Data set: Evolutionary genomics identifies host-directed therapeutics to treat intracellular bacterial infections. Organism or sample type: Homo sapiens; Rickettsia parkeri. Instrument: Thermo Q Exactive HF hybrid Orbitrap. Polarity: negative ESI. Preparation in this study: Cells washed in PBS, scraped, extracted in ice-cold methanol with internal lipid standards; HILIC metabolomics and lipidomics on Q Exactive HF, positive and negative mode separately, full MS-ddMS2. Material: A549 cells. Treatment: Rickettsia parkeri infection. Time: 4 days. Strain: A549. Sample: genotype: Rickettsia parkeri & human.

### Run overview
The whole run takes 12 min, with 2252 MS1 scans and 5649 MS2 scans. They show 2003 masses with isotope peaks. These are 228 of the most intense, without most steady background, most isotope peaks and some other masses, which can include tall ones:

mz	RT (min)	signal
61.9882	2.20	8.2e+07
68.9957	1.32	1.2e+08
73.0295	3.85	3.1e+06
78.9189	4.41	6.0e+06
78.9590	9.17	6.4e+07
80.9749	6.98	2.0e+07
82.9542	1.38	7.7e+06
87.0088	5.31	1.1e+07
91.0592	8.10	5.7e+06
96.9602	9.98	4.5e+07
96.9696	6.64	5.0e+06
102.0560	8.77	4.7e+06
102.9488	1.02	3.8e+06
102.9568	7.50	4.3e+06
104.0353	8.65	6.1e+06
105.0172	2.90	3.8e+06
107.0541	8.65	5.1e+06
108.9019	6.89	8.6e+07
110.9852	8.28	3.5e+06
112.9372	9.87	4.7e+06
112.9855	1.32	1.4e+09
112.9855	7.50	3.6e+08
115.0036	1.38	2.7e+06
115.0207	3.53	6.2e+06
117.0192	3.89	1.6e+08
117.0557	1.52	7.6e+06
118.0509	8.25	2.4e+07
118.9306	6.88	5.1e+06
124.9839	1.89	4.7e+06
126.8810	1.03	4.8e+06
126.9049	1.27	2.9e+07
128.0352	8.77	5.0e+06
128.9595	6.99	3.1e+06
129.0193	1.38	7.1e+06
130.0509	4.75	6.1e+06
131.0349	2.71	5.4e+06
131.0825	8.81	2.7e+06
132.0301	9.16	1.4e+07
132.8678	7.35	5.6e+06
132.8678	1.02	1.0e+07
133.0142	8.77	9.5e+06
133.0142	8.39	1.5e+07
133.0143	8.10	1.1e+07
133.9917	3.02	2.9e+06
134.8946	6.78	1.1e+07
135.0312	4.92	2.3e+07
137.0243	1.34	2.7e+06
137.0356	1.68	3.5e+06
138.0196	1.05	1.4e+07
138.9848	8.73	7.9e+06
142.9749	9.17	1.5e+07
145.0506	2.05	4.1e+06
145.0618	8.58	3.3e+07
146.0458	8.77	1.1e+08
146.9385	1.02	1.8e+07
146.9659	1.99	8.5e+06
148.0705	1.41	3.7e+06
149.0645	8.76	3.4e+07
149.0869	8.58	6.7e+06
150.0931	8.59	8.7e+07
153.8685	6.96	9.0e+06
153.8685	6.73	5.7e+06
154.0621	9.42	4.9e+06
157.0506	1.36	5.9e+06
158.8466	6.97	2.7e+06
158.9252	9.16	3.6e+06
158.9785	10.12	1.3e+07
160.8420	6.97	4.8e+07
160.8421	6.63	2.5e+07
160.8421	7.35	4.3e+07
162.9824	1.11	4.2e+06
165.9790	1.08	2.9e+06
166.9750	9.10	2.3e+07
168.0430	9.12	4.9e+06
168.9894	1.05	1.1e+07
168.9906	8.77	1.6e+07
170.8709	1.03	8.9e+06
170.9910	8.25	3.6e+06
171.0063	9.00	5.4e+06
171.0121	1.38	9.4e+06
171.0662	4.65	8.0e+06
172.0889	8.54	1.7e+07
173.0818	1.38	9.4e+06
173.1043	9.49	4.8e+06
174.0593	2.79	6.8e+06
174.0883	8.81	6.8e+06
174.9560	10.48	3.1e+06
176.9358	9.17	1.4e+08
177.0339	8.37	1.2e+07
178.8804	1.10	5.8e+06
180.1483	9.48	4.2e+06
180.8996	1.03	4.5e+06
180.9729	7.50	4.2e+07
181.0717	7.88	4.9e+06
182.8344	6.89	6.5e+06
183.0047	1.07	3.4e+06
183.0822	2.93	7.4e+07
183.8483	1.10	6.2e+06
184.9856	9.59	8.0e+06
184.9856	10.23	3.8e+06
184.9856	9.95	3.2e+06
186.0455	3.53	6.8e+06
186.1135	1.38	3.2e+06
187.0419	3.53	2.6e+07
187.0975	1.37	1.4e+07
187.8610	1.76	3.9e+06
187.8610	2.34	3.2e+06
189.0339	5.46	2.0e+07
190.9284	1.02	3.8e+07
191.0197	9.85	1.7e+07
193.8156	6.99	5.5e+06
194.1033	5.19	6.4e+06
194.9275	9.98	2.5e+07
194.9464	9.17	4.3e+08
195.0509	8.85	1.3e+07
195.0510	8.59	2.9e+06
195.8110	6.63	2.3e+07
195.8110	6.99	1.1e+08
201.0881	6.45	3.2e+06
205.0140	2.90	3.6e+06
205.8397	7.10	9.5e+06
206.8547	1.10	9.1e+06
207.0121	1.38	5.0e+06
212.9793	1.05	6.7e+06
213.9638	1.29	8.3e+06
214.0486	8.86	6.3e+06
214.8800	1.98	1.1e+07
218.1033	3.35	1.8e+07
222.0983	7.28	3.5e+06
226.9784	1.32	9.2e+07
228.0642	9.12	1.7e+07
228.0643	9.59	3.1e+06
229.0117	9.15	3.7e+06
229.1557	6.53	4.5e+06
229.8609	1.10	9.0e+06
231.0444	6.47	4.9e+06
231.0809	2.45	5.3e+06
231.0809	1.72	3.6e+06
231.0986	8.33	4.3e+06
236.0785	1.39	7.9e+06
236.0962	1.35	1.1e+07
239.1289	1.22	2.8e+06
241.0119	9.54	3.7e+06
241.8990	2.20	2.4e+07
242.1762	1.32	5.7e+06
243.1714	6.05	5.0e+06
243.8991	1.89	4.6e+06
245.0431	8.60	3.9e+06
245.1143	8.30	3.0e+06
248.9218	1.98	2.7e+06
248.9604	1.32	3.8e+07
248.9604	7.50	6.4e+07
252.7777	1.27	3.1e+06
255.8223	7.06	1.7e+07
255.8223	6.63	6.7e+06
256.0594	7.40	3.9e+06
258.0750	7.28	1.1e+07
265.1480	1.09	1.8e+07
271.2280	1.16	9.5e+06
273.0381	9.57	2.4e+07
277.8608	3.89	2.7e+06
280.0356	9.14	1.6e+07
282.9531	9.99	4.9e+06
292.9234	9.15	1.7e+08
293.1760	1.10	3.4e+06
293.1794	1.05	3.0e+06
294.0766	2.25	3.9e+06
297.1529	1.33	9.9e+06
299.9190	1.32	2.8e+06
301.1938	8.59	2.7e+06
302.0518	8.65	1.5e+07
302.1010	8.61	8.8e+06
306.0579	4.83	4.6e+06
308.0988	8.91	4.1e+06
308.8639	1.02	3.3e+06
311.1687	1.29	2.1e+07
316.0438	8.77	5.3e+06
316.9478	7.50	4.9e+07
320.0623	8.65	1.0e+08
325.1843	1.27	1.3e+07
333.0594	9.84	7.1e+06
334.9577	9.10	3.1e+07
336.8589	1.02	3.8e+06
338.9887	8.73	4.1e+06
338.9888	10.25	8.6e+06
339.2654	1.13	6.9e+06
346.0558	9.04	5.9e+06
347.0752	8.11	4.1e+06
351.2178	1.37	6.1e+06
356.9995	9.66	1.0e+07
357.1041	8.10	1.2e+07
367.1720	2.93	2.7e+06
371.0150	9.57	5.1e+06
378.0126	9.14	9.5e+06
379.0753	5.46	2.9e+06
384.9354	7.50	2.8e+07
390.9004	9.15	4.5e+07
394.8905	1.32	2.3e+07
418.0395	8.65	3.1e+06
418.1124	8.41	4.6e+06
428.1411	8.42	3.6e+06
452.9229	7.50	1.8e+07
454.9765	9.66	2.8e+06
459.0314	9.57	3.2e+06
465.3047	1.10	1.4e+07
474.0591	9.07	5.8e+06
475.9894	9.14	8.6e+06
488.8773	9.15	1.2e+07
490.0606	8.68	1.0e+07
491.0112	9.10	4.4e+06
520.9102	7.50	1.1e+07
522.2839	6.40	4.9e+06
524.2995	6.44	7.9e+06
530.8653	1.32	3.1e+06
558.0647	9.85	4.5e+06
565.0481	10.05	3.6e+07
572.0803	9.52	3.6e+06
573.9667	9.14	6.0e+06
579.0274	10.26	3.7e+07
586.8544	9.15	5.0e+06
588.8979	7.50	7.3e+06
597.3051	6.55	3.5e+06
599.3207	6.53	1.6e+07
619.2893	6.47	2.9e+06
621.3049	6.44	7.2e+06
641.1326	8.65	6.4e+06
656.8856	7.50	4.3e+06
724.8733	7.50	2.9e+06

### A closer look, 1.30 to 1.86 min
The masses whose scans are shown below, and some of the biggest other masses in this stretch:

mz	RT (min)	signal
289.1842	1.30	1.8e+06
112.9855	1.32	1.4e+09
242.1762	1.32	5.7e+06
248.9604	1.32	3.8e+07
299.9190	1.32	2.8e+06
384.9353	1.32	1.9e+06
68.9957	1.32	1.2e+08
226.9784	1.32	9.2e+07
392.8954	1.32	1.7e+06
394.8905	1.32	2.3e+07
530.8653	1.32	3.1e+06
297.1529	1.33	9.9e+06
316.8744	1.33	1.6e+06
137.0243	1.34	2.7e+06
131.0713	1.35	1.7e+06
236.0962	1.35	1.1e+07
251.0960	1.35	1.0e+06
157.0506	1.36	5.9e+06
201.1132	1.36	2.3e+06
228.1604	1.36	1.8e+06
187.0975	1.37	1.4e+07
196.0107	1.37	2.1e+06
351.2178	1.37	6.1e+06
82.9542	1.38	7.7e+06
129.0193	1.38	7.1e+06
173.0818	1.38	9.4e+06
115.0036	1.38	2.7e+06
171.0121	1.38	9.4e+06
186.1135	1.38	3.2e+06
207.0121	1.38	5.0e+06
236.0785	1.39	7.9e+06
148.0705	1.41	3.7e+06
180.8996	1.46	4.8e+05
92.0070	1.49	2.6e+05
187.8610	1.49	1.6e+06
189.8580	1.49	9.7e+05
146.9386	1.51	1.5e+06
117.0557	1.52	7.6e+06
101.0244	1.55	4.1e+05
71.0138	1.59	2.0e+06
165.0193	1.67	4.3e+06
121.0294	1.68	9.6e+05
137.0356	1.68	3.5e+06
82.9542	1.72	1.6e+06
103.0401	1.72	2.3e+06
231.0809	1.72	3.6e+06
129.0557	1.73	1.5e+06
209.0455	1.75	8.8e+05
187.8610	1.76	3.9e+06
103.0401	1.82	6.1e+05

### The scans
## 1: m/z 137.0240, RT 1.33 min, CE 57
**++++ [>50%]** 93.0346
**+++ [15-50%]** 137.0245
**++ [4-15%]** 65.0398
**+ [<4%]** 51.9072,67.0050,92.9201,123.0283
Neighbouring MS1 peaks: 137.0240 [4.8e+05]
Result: Ion C7H5O3-, likely [M-H]- of C7H6O3; structure open.
Structure candidates for C7H6O3 [M-H]-, most likely first:
- Salicylic acid, O=C(O)c1ccccc1O, p=49%
- 4-Hydroxybenzoic acid, O=C(O)c1ccc(O)cc1, p=18%
- none of these, p=33%
Fragment ions:
- 137.0245: C7H5O3- precursor
- 93.0346: C6H5O- (CO2 lost)
- 65.0398: C5H5- (C2O3 lost)

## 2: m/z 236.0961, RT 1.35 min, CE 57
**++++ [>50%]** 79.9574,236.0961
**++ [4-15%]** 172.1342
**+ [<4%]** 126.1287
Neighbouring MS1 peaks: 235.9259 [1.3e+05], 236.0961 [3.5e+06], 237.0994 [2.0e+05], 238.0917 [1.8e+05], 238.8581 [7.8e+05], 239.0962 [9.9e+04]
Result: Ion C9H18NO4S-, likely [M-H]- of C9H19NO4S; structure open.
Structure candidates for C9H19NO4S [M-H]-, most likely first:
- (dibutylamino)-oxomethanesulfonic acid, CCCCN(CCCC)C(=O)S(=O)(=O)O, p=11%
- none of these, p=89%
Fragment ions:
- 236.0961: C9H18NO4S- precursor
- 172.1342: C9H18NO2- (O2S lost)

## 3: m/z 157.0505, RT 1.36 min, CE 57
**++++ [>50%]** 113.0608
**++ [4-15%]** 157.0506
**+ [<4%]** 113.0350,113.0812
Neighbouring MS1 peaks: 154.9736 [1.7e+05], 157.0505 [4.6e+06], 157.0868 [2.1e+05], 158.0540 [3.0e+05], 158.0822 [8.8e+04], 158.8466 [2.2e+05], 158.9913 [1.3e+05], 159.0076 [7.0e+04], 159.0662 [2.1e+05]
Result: Ion C7H9O4-, likely [M-H]- of C7H10O4; structure open.
Fragment ions:
- 157.0506: C7H9O4- precursor
- 113.0608: C6H9O2- (CO2 lost)

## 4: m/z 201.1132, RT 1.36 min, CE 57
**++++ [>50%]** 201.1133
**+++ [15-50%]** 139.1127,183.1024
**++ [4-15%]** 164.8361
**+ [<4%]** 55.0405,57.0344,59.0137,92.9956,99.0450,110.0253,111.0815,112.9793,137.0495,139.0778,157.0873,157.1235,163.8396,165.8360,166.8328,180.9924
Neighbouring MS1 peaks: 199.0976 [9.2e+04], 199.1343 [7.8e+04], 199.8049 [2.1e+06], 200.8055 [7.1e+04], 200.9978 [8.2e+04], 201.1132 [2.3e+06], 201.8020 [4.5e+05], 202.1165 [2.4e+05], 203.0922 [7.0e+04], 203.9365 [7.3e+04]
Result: Level 3: C10H18O4 | [M-H]- | Sebacic acid or isomer | O=C(O)CCCCCCCCC(=O)O. Compound class: Fatty Acyls.
Fragment ions:
- 201.1133: C10H17O4- precursor
- 183.1024: C10H15O3- (H2O lost)
- 157.1235: C9H17O2- (CO2 lost)
- 139.1127: C9H15O- (CH2O3 lost)
- 111.0815: C7H11O- (C3H6O3 lost)
- 57.0344: C3H5O-

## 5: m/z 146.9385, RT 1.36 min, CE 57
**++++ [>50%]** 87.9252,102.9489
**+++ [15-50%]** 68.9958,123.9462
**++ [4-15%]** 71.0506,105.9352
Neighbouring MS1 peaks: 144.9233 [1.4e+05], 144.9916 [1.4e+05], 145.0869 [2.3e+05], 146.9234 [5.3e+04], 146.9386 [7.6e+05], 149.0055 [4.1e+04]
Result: Reads as iron adduct ion (FeC2H3O4-).

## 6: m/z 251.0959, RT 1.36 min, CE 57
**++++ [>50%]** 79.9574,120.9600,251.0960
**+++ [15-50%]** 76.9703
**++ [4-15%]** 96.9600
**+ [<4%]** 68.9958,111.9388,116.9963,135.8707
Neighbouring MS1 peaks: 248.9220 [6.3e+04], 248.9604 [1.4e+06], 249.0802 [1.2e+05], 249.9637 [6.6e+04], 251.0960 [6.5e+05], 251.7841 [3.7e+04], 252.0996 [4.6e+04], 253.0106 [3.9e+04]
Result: Ion C10H19O5S-, likely [M-H]- of C10H20O5S; structure open. Class: Organic sulfonic acids and derivatives.
Structure candidates for C10H20O5S [M-H]-, most likely first:
- 2-octoxy-2-oxoethanesulfonic acid, CCCCCCCCOC(=O)CS(=O)(=O)O, p=47%
- 2-(6-methylheptoxy)-2-oxoethanesulfonic acid, CC(C)CCCCCOC(=O)CS(=O)(=O)O, p=6%
- CCCCC(CC)COC(=O)CS(=O)(=O)O (in silico), p=5%
- none of these, p=42%
Fragment ions:
- 251.0960: C10H19O5S- precursor
- 120.9600: C2HO4S-
- 96.9600: HO4S-
- 76.9703: CHO2S-

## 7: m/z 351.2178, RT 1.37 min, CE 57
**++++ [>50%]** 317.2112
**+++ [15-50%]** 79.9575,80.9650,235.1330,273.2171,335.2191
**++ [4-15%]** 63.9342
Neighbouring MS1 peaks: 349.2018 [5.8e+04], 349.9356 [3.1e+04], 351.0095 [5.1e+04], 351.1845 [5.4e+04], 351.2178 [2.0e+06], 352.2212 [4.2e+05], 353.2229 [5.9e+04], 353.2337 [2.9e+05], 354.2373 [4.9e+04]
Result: Ion formula C20H31O5-; adduct and structure open.

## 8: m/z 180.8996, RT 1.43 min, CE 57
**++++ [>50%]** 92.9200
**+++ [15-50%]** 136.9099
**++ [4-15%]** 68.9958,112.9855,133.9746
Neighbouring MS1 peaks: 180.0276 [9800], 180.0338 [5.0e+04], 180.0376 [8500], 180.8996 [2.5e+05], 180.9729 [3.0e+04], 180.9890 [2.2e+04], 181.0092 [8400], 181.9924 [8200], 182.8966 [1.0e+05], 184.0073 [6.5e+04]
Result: Likely inorganic or metal-containing ion.

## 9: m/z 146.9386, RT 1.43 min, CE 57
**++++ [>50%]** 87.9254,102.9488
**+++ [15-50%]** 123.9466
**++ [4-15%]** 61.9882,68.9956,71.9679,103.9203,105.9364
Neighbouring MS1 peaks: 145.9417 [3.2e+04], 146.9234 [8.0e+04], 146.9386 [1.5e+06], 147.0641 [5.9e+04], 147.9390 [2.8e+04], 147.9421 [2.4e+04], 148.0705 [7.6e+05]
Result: Likely inorganic or metal-containing ion.

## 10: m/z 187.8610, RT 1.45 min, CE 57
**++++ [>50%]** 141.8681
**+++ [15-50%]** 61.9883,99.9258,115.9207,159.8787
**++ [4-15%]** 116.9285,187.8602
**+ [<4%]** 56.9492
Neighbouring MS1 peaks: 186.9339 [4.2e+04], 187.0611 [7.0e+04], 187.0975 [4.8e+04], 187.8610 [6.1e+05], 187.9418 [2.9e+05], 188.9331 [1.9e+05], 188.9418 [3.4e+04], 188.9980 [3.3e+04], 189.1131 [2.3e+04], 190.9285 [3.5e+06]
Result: Likely inorganic or metal-containing ion.

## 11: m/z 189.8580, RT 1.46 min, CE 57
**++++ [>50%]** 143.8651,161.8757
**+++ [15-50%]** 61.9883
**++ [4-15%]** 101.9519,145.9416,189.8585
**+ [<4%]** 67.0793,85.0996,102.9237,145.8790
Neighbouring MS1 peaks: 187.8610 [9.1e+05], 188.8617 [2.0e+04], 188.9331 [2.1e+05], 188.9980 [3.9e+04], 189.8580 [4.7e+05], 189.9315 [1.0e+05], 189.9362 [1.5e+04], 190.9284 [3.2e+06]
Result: Likely inorganic or metal-containing ion. A better scan would help confirm this.

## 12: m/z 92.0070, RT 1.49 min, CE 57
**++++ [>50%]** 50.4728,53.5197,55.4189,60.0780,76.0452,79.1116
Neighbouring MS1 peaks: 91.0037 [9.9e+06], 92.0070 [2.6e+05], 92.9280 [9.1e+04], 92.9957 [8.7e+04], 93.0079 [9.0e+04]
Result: Best ion formula, uncertain: C2H3O4-. What was isolated is the M+1 isotope of that ion.

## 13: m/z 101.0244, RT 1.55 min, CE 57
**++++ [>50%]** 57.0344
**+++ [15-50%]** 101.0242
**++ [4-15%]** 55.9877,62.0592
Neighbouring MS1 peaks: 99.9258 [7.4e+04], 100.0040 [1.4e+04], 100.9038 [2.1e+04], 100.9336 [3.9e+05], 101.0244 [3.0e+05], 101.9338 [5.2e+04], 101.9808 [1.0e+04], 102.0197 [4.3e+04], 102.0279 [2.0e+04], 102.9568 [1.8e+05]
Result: Ion C4H5O3-, likely [M-H]- of C4H6O3; structure open.
Fragment ions:
- 101.0242: C4H5O3- precursor
- 57.0344: C3H5O- (CO2 lost)

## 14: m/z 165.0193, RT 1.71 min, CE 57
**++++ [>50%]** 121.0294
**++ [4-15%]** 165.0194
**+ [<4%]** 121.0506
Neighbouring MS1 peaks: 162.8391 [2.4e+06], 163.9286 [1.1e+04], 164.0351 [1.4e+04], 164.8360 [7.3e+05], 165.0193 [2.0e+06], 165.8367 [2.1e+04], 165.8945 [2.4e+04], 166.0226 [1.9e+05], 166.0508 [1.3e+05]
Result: Ion C8H5O4-, likely [M-H]- of C8H6O4; structure open.
Structure candidates for C8H6O4 [M-H]-, most likely first:
- Terephthalic acid, O=C(O)c1ccc(C(=O)O)cc1, p=10%
- none of these, p=90%
Fragment ions:
- 165.0194: C8H5O4- precursor
- 121.0294: C7H5O2- (CO2 lost)

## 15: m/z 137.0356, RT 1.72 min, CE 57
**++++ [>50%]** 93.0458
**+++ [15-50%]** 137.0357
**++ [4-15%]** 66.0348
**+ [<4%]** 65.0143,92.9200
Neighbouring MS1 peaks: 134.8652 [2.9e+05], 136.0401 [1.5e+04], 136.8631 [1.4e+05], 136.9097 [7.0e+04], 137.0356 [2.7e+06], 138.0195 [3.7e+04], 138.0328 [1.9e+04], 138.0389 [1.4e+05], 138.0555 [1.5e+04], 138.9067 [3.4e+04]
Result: Ion C6H5N2O2-, likely [M-H]- of C6H6N2O2; structure open.
Structure candidates for C6H6N2O2 [M-H]-, most likely first:
- Urocanic acid, O=C(O)C=Cc1cnc[nH]1, p=22%
- 2-aminonicotinic acid, Nc1ncccc1C(=O)O, p=6%
- 2-(2H-pyrimidin-5-ylidene)acetic acid, O=C(O)C=C1C=NCN=C1, p=5%
- 1H-1,4-diazepine-2-carboxylic acid, O=C(O)C1=CN=CC=CN1, p=4%
- none of these, p=63%
Fragment ions:
- 137.0357: C6H5N2O2- precursor
- 93.0458: C5H5N2- (CO2 lost)
- 66.0348: C4H4N- (C2HNO2 lost)

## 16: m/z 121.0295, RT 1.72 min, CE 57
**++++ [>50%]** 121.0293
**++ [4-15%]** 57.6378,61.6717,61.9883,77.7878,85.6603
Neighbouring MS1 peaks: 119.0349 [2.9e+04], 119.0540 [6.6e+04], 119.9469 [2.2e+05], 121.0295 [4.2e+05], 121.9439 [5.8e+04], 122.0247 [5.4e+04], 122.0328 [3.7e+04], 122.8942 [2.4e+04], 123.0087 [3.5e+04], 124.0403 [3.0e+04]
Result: Elutes with scan 14, which has this ion among its fragments, so it may be a piece formed before the scan. Without that clue: Ion formula C7H5O2-; adduct and structure open. Possibly formed in the source.

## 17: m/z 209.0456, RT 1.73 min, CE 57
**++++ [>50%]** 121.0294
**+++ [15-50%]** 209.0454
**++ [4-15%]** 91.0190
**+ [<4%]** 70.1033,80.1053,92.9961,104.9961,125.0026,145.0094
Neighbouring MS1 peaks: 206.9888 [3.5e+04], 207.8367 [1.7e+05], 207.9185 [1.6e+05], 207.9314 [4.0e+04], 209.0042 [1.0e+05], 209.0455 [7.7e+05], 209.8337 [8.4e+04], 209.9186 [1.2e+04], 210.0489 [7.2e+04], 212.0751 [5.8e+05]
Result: Ion C10H9O5-, likely [M-H]- of C10H10O5; structure open. Class: Benzene and substituted derivatives.
Structure candidates for C10H10O5 [M-H]-, most likely first:
- 4-[(2-hydroxyethoxy)carbonyl]benzoic acid, O=C(O)c1ccc(C(=O)OCCO)cc1, p=45%
- O=C1OCCOC(O)(O)c2ccc1cc2, p=3%
- none of these, p=52%
Fragment ions:
- 209.0454: C10H9O5- precursor
- 121.0294: C7H5O2- (C3H4O3 lost)

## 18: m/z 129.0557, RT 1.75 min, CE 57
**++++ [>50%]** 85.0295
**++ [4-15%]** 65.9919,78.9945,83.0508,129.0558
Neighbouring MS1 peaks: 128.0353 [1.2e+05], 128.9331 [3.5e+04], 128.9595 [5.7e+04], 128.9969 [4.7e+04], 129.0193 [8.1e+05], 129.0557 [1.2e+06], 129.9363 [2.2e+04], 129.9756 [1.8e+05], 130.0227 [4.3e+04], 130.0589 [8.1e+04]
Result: Ion formula C6H9O3-; adduct and structure open.
Fragment ions:
- 129.0558: C6H9O3- precursor
- 85.0295: C4H5O2- (C2H4O lost)
- 83.0508: C5H7O- (CH2O2 lost)

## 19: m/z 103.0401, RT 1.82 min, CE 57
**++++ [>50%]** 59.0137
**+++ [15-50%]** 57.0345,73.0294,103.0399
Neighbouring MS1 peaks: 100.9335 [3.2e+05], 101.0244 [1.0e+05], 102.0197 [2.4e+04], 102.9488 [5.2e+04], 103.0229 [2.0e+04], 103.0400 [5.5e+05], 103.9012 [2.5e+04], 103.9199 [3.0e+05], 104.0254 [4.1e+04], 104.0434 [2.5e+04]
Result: Ion formula C4H7O3-; adduct and structure open. Class: Organooxygen compounds.
Fragment ions:
- 103.0399: C4H7O3- precursor
- 73.0294: C3H5O2- (CH2O lost)
- 59.0137: C2H3O2- (C2H4O lost)
- 57.0345: C3H5O- (CH2O2 lost)

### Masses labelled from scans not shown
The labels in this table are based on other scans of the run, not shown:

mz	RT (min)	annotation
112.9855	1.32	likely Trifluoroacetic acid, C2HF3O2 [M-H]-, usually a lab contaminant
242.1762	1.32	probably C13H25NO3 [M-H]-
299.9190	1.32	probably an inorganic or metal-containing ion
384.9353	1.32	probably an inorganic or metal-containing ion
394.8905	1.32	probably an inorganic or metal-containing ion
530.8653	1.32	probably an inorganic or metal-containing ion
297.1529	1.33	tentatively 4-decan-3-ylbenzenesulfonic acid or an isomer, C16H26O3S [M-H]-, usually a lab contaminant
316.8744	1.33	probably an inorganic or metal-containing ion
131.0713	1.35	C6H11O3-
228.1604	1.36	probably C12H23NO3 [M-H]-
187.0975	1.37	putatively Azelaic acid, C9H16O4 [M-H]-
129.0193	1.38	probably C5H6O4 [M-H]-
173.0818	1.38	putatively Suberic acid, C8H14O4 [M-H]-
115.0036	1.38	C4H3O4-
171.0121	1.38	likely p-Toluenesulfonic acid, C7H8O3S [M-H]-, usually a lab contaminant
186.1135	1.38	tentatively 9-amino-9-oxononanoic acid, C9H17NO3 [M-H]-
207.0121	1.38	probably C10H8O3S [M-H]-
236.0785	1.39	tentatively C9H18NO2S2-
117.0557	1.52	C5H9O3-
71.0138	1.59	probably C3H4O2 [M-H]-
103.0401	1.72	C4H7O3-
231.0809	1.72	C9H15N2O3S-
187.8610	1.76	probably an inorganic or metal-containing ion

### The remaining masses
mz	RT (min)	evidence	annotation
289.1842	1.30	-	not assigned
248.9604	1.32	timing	probably [2M+Na-2H]- of the molecule that gives 112.9855 (likely Trifluoroacetic acid), usually a lab contaminant
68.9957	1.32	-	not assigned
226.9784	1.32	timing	probably [2M-H]- of the molecule that gives 112.9855 (likely Trifluoroacetic acid), usually a lab contaminant
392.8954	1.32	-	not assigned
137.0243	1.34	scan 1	probably C7H6O3 [M-H]-
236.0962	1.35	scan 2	probably C9H19NO4S [M-H]-
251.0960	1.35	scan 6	probably C10H20O5S [M-H]-
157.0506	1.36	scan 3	probably C7H10O4 [M-H]-
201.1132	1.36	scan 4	tentatively Sebacic acid or an isomer, C10H18O4 [M-H]-
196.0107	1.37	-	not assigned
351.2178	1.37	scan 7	probably C20H31O5-
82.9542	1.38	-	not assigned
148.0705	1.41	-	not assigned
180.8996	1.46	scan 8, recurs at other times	probably an inorganic or metal-containing ion (perhaps background, or a peak's tail)
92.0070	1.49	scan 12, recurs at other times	perhaps an isotope peak of C2H3O4- (perhaps background, or a peak's tail)
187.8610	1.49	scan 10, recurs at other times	probably an inorganic or metal-containing ion (perhaps background, or a peak's tail)
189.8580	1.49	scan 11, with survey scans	probably an isotope peak of 187.8610
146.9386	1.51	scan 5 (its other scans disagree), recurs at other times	probably an iron adduct ion (perhaps background, or a peak's tail)
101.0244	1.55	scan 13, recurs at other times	probably C4H6O3 [M-H]- (perhaps background, or a peak's tail)
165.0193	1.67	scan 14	probably C8H6O4 [M-H]-
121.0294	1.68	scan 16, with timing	C7H5O2-, probably an in-source fragment of the molecule that gives 165.0193 (C8H6O4)
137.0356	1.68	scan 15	probably C6H6N2O2 [M-H]-
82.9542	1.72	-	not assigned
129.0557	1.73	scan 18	C6H9O3-
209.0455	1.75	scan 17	probably C10H10O5 [M-H]-
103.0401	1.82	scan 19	C4H7O3-

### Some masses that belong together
- At 1.32 min, 3 masses probably come from one molecule, likely Trifluoroacetic acid (C2HF3O2), usually a lab contaminant: 112.9855 [M-H]-, 226.9784 [2M-H]- and 248.9604 [2M+Na-2H]-.
- At 1.67 min, 2 masses probably come from one molecule, C8H6O4: 165.0193 [M-H]- and 121.0294 fragment.